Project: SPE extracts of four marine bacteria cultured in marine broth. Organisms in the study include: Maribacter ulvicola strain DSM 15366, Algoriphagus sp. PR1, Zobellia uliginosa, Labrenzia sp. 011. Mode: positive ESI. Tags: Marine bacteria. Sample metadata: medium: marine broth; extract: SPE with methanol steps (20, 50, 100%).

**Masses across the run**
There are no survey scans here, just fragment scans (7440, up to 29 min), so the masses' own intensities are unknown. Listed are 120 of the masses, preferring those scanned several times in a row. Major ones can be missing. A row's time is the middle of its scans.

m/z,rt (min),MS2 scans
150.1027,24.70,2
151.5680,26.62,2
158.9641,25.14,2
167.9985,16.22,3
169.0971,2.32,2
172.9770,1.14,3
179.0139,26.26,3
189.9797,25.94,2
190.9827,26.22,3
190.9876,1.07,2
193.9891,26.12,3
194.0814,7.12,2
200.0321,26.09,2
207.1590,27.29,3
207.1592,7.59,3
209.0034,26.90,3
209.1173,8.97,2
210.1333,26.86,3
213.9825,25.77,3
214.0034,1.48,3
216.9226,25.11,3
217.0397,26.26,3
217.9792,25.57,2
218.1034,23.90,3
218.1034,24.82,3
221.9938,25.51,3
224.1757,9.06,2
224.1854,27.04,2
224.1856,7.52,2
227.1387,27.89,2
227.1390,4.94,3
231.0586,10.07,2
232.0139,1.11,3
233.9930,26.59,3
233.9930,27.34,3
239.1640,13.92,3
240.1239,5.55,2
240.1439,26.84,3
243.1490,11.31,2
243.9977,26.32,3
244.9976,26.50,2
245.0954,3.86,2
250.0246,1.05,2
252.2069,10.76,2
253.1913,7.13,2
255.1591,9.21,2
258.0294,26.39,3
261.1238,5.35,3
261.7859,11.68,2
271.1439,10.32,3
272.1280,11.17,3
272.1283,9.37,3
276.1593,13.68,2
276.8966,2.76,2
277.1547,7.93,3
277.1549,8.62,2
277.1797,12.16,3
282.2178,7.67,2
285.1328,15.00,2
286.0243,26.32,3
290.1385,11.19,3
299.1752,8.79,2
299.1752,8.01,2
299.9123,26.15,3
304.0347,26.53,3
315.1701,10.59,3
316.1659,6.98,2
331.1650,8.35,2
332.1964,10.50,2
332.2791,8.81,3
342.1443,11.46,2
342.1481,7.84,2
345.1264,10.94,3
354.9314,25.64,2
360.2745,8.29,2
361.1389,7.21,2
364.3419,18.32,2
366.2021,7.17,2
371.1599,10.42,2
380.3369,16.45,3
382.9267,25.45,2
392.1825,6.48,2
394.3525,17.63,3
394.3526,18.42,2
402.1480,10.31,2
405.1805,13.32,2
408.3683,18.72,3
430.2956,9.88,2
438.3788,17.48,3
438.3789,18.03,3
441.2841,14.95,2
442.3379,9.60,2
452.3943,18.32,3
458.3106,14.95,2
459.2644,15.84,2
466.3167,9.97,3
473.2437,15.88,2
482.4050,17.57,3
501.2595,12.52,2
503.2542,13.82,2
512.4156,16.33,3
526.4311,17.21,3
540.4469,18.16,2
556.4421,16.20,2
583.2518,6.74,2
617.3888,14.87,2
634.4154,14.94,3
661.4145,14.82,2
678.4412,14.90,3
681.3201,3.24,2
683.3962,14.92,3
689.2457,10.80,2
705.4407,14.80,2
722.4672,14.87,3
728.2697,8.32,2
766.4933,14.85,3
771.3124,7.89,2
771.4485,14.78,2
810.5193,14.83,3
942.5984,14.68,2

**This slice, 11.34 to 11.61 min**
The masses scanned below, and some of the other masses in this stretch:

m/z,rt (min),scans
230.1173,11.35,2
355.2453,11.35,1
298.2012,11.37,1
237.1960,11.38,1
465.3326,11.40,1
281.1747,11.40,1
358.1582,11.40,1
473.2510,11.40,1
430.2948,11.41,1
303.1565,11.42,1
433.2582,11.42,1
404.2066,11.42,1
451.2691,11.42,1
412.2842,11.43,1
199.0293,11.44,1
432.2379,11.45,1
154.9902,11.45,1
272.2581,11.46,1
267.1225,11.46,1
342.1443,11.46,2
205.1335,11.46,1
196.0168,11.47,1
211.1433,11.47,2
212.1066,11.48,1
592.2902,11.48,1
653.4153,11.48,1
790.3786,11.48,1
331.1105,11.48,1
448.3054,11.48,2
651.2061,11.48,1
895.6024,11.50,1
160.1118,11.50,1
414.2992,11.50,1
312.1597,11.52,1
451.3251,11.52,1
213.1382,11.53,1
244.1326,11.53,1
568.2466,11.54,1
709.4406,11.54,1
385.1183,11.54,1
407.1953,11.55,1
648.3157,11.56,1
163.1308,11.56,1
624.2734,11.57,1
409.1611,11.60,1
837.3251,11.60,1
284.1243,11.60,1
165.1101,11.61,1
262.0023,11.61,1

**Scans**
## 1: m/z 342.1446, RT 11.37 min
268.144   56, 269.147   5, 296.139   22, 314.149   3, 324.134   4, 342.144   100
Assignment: C18H20N3O4+; most likely C18H19N3O4 as [M+H]+. No structure assigned. (p = 0.83).
Peaks: 268.144 C16H18N3O+ loss of C2H2O3 | 296.139 C17H18N3O2+ loss of CH2O2 | 314.149 C17H20N3O3+ loss of CO | 324.134 C18H18N3O3+ loss of H2O | 342.144 precursor
Structure candidates for C18H19N3O4 [M+H]+, most likely first: O=C(O)CCCN1CC(=O)N2Cc3[nH]c4ccccc4c3CC2C1=O: 8% | CC(C(=O)O)N1C(=O)C2Cc3c([nH]c4ccccc34)C(C)(C)N2C1=O (in silico): 5% | something else: 87%

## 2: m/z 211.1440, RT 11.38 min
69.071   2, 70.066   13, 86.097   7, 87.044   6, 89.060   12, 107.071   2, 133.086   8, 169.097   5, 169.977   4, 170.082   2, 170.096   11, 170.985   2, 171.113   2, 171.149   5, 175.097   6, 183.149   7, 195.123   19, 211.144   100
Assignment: The ion is C11H19N2O2+. (p = 1.00). Class: Carboxylic acids and derivatives.
Peaks: 69.071 C5H9+ loss of C6H10N2O2 | 70.066 C4H8N+ loss of C7H11NO2 | 86.097 C5H12N+ loss of C6H7NO2 | 87.044 C4H7O2+ loss of C7H12N2 | 169.097 C8H13N2O2+ loss of C3H6 | 171.113 C8H15N2O2+ loss of C3H4 | 183.149 C10H19N2O+ loss of CO | 211.144 precursor

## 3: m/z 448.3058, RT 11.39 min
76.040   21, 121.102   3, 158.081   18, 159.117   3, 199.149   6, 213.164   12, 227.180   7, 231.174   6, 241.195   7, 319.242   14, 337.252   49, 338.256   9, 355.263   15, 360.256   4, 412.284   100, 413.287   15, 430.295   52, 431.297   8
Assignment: Putatively glycocholic acid (C26H43NO6, [M+H-H2O]+): CC(CCC(=O)NCC(=O)O)C1CCC2C3C(O)CC4CC(O)CCC4(C)C3CC(O)C12C. (Lipids and lipid-like molecules / Steroids and steroid derivatives).
Peaks: 76.040 C2H6NO2+ | 121.102 C9H13+ | 158.081 C7H12NO3+ from *C(C)CCC(=O)NCC(=O)O | 159.117 C12H15+ | 199.149 C15H19+ | 213.164 C16H21+ | 227.180 C17H23+ | 241.195 C18H25+ | 319.242 C24H31+ | 337.252 C24H33O+ | 355.263 C24H35O2+ loss of C2H7NO3 | 412.284 C26H38NO3+ loss of 2 H2O | 430.295 C26H40NO4+ loss of H2O

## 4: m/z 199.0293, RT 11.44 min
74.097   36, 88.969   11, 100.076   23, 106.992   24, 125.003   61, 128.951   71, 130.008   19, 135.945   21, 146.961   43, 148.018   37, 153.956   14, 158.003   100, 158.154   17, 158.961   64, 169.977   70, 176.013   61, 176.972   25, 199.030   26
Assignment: Reads as iron adduct ion (FeC7H13NO2+). (p = 0.97)

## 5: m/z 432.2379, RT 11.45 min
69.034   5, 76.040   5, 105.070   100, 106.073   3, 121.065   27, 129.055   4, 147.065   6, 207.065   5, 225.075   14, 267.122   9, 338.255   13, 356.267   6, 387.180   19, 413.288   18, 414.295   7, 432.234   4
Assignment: Best ion formula, uncertain: C24H34NO6+. (p = 0.85).
Peaks: 69.034 C4H5O+ | 76.040 C2H6NO2+ | 105.070 C8H9+ | 121.065 C8H9O+ | 129.055 C6H9O3+ | 147.065 C6H11O4+ | 207.065 C11H11O4+ | 225.075 C11H13O5+ | 267.122 C14H19O5+ loss of C10H15NO | 387.180 C22H27O6+ loss of C2H7N | 432.234 precursor

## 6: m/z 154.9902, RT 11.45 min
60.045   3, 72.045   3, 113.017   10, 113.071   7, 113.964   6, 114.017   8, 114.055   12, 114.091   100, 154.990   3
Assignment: Not annotated.

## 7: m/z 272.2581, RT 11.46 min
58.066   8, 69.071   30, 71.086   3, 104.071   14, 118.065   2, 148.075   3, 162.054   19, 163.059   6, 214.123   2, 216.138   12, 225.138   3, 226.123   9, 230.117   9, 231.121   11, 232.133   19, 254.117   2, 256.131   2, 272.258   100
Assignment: The ion is C16H34NO2+.

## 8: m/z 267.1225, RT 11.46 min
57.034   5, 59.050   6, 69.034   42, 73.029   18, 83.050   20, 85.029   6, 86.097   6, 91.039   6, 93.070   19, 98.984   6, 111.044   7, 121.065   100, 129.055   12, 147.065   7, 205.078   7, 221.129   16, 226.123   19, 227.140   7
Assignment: The ion is C14H19O5+. (p = 1.00).
Peaks: 57.034 C3H5O+ | 59.050 C3H7O+ | 69.034 C4H5O+ loss of C10H14O4 | 73.029 C3H5O2+ loss of C11H14O3 | 83.050 C5H7O+ loss of C9H12O4 | 85.029 C4H5O2+ loss of C10H14O3 | 91.039 C3H7O3+ loss of C11H12O2 | 93.070 C7H9+ loss of C7H10O5 | 111.044 C6H7O2+ loss of C8H12O3 | 121.065 C8H9O+ loss of C6H10O4 | 129.055 C6H9O3+ loss of C8H10O2 | 147.065 C6H11O4+ loss of C8H8O
Structure candidates for C14H20O6 [M+H-H2O]+, most likely first: Cc1ccc(C2OC(CO)C(O)C(C(O)CO)O2)cc1: 6% | Cc1ccc(C2OCC(O)C(C(O)C(O)CO)O2)cc1: 6% | something else: 88%

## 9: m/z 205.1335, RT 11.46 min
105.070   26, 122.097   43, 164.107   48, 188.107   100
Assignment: The ion is C12H17N2O+. (p = 1.00).
Peaks: 105.070 C8H9+ loss of C4H8N2O | 122.097 C8H12N+ loss of C4H5NO | 164.107 C10H14NO+ loss of C2H3N | 188.107 C12H14NO+ loss of NH3

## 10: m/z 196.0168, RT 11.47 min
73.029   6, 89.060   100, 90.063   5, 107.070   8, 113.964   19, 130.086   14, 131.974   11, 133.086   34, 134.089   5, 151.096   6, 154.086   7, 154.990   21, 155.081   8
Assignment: No annotation.

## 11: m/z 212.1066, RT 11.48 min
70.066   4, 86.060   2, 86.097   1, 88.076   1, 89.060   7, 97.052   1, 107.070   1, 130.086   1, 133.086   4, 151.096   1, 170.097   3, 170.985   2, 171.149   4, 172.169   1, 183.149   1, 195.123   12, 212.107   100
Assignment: The ion is C14H14NO+. This ion alone may not settle the call.

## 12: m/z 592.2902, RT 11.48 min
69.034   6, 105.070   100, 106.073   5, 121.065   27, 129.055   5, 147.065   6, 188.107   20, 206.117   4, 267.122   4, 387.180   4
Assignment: Fragments with one fitting formula: 129.055 C6H9O3+, 121.065 C8H9O+, 105.070 C8H9+, 69.034 C4H5O+. Tentative formulas, best first: C34H42NO8+, score 0.43.

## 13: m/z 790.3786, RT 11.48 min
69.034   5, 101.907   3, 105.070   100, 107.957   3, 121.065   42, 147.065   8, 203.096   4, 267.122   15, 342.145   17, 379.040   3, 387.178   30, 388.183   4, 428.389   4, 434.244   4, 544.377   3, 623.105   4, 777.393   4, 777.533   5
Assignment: C44H56NO12+; most likely C22H26O6 as [2M+NH4]+. No structure assigned. This ion alone may not settle the call. (p = 0.89).
Peaks: 69.034 C4H5O+ | 105.070 C8H9+ | 121.065 C8H9O+ | 147.065 C6H11O4+ | 267.122 C14H19O5+ | 342.145 C20H22O5+•

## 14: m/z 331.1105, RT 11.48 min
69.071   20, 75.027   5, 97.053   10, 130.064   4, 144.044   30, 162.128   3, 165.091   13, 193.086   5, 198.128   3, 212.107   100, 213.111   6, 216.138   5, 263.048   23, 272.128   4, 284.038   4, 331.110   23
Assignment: Mass differences fit C5H8 to 263.048. Tentative formulas, best first: C17H19N2O3S+, score 0.52. Top candidate: [M+H]+ of C17H18N2O3S. If C17H19N2O3S+: peaks explained: 263.048 C12H11N2O3S+, 216.138 C14H18NO+, 212.107 C14H14NO+, 193.086 C11H13O3+, 165.091 C10H13O2+, 144.044 C9H6NO+, 75.027 C3H7S+, 69.071 C5H9+.

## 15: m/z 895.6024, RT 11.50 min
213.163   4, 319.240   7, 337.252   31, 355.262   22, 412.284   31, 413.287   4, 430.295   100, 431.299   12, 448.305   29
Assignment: The ion is C52H83N2O10+. (p = 0.93). Class: Steroids and steroid derivatives.
Peaks: 213.163 C16H21+ | 319.240 C24H31+ | 337.252 C24H33O+ | 355.262 C24H35O2+ | 412.284 C26H38NO3+ | 430.295 C26H40NO4+ | 448.305 C26H42NO5+

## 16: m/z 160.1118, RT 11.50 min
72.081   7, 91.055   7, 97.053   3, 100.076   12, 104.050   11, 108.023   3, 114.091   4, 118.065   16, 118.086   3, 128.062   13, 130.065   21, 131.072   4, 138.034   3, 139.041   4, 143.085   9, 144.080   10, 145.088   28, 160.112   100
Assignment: C11H14N+; most likely C11H13N as [M+H]+. No structure assigned. (p = 0.84).
Peaks: 72.081 C4H10N+ loss of C7H4 | 91.055 C7H7+ loss of C4H7N | 104.050 C7H6N+ loss of C4H8 | 118.065 C8H8N+ loss of C3H6 | 128.062 C10H8+• | 130.065 C9H8N+ loss of C2H6 | 131.072 C9H9N+• | 143.085 C11H11+ loss of NH3 | 144.080 C10H10N+ loss of CH4 | 145.088 C10H11N+• | 160.112 precursor
Structure candidates for C11H13N [M+H]+, most likely first: 2,2-dimethyl-3-methylidene-1H-indole, C=C1c2ccccc2NC1(C)C: 19% | 2,2-dimethyl-1H-quinoline, CC1(C)C=Cc2ccccc2N1: 4% | something else: 77%

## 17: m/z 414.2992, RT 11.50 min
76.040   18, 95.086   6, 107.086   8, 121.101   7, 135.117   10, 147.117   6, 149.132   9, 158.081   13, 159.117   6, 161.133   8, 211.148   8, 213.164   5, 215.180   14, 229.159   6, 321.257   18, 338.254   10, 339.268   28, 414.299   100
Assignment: The ion is C26H40NO3+. (p = 1.00). Class: Steroids and steroid derivatives.
Peaks: 76.040 C2H6NO2+ | 95.086 C7H11+ | 107.086 C8H11+ | 121.101 C9H13+ | 135.117 C10H15+ | 147.117 C11H15+ | 149.132 C11H17+ | 158.081 C7H12NO3+ | 159.117 C12H15+ | 161.133 C12H17+ | 211.148 C16H19+ | 213.164 C16H21+ | 215.180 C16H23+ loss of C10H17NO3 | 229.159 C16H21O+ loss of C10H19NO2 | 321.257 C24H33+ loss of C2H7NO3 | 339.268 C24H35O+ loss of C2H5NO2 | 414.299 precursor

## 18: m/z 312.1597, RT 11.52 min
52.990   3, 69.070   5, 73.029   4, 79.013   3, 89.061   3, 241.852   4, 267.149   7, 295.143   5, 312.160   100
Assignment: Best ion formula, uncertain: C19H22NO3+.

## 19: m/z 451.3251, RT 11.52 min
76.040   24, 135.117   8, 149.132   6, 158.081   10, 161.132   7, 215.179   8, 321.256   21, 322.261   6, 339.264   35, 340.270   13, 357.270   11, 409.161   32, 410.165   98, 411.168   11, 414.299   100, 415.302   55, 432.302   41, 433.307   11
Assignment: Mass differences fit 2 H2O to 415.302. Fragments with one fitting formula: 161.132 C12H17+, 149.132 C11H17+, 135.117 C10H15+, 76.040 C2H6NO2+.

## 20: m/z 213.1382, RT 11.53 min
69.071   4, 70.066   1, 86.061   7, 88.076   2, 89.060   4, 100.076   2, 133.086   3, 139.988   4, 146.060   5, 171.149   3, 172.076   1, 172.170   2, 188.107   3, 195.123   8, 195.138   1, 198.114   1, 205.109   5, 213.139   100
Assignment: Fragments with one fitting formula: 70.066 C4H8N+, 69.071 C5H9+.

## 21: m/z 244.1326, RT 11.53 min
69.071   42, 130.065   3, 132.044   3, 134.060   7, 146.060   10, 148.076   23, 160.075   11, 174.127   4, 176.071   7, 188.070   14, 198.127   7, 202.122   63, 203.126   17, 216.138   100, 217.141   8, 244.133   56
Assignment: The ion is C15H18NO2+. (p = 1.00).
Peaks: 69.071 C5H9+ loss of C10H9NO2 | 134.060 C8H8NO+ loss of C7H10O | 146.060 C9H8NO+ loss of C6H10O | 148.076 C9H10NO+ loss of C6H8O | 160.075 C10H10NO+ loss of C5H8O | 174.127 C12H16N+ loss of C3H2O2 | 176.071 C10H10NO2+ loss of C5H8 | 188.070 C11H10NO2+ loss of C4H8 | 198.127 C14H16N+ loss of CH2O2 | 202.122 C13H16NO+ loss of C2H2O | 216.138 C14H18NO+ loss of CO | 244.133 precursor

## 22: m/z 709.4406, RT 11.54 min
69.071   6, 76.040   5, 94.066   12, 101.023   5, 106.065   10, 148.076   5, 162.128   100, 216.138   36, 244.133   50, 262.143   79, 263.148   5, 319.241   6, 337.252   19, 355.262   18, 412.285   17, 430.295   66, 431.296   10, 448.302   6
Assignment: Fragments with one fitting formula: 162.128 C11H16N+, 106.065 C7H8N+, 101.023 C4H5O3+, 94.066 C6H8N+, 76.040 C2H6NO2+, 69.071 C5H9+.

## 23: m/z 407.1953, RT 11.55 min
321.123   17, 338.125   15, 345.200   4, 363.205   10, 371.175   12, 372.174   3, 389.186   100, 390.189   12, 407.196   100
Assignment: Mass differences fit H2O to 389.186, 2 H2O to 371.175. Tentative formulas, best first: C24H27N2O4+, score 0.56. Top candidate: [M+H]+ of C24H26N2O4. If C24H27N2O4+: fragments: 389.186 C24H25N2O3+, 371.175 C24H23N2O2+, 363.205 C23H27N2O2+, 321.123 C19H17N2O3+.

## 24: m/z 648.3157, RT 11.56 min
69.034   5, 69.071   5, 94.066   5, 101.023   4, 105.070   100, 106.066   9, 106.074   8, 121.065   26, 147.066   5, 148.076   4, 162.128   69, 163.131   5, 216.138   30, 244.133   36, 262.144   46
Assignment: Fragments with one fitting formula: 162.128 C11H16N+, 121.065 C8H9O+, 106.066 C7H8N+, 105.070 C8H9+, 94.066 C6H8N+, 69.034 C4H5O+.

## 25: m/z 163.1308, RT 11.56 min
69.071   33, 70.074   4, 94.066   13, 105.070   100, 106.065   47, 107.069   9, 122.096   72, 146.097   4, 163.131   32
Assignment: Unassigned.

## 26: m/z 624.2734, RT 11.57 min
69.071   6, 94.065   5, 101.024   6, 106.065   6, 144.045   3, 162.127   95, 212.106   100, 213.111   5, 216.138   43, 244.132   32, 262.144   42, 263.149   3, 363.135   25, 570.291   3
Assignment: Fragments with one fitting formula: 162.127 C11H16N+, 106.065 C7H8N+, 101.024 C4H5O3+, 69.071 C5H9+.

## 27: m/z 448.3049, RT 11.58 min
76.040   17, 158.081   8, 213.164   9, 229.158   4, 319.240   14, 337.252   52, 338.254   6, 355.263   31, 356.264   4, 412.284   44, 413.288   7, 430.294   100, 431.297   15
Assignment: The ion is C26H42NO5+. (p = 1.00). Class: Steroids and steroid derivatives.
Peaks: 76.040 C2H6NO2+ | 158.081 C7H12NO3+ | 213.164 C16H21+ | 319.240 C24H31+ | 337.252 C24H33O+ | 355.263 C24H35O2+ loss of C2H7NO3 | 412.284 C26H38NO3+ loss of 2 H2O | 430.294 C26H40NO4+ loss of H2O

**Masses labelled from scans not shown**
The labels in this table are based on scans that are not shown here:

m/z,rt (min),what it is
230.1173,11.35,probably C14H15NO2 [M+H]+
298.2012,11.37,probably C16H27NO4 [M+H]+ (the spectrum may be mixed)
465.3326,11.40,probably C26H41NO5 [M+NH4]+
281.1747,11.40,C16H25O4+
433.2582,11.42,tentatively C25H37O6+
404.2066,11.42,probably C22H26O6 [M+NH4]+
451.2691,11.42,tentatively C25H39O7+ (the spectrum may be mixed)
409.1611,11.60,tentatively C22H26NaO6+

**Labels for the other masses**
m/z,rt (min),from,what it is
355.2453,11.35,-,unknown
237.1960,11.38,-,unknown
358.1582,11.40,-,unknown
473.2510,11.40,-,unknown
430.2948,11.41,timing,probably [M+H-2H2O]+ of the molecule that gives 448.3054 (putatively glycocholic acid)
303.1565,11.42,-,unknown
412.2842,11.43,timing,probably [M+H-2H2O]+ of the molecule that gives 465.3326 (C26H41NO5)
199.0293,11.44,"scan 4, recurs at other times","probably an iron adduct ion (perhaps background, or a peak's tail)"
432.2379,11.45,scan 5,tentatively C24H34NO6+
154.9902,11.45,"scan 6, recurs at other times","unknown (perhaps background, or a peak's tail)"
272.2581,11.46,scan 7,probably C16H34NO2+
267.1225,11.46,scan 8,C14H19O5+
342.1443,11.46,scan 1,probably C18H19N3O4 [M+H]+
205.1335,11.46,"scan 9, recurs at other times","C12H17N2O+ (perhaps background, or a peak's tail)"
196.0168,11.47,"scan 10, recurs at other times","unknown (perhaps background, or a peak's tail)"
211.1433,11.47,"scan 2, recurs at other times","C11H19N2O2+ (perhaps background, or a peak's tail)"
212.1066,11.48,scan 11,probably C14H14NO+
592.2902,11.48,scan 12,unknown
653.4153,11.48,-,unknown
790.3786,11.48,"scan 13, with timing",probably [2M+NH4]+ of the molecule that gives 404.2066 (C22H26O6)
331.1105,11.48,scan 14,unknown
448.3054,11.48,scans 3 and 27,"putatively glycocholic acid, C26H43NO6 [M+H-H2O]+"
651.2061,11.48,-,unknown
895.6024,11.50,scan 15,C52H83N2O10+
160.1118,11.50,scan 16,probably C11H13N [M+H]+
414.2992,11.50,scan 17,C26H40NO3+
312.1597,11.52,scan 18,tentatively C19H22NO3+
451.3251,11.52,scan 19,unknown
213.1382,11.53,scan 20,unknown
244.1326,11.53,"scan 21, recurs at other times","C15H18NO2+ (perhaps background, or a peak's tail)"
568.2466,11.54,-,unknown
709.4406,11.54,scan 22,unknown
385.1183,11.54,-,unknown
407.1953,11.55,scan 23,unknown
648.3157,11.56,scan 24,unknown
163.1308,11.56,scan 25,unknown
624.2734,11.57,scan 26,unknown
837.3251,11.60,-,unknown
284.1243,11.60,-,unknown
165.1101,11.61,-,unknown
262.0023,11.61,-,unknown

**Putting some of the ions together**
- At 11.40 min, 2 masses probably come from one molecule, C26H41NO5: 465.3326 [M+NH4]+ and 412.2842 [M+H-2H2O]+.
- At 11.42 min, 2 masses probably come from one molecule, C22H26O6: 404.2066 [M+NH4]+ and 790.3786 [2M+NH4]+.
- At 11.48 min, 2 masses probably come from one molecule, putatively glycocholic acid (C26H43NO6): 448.3054 [M+H-H2O]+ and 430.2948 [M+H-2H2O]+.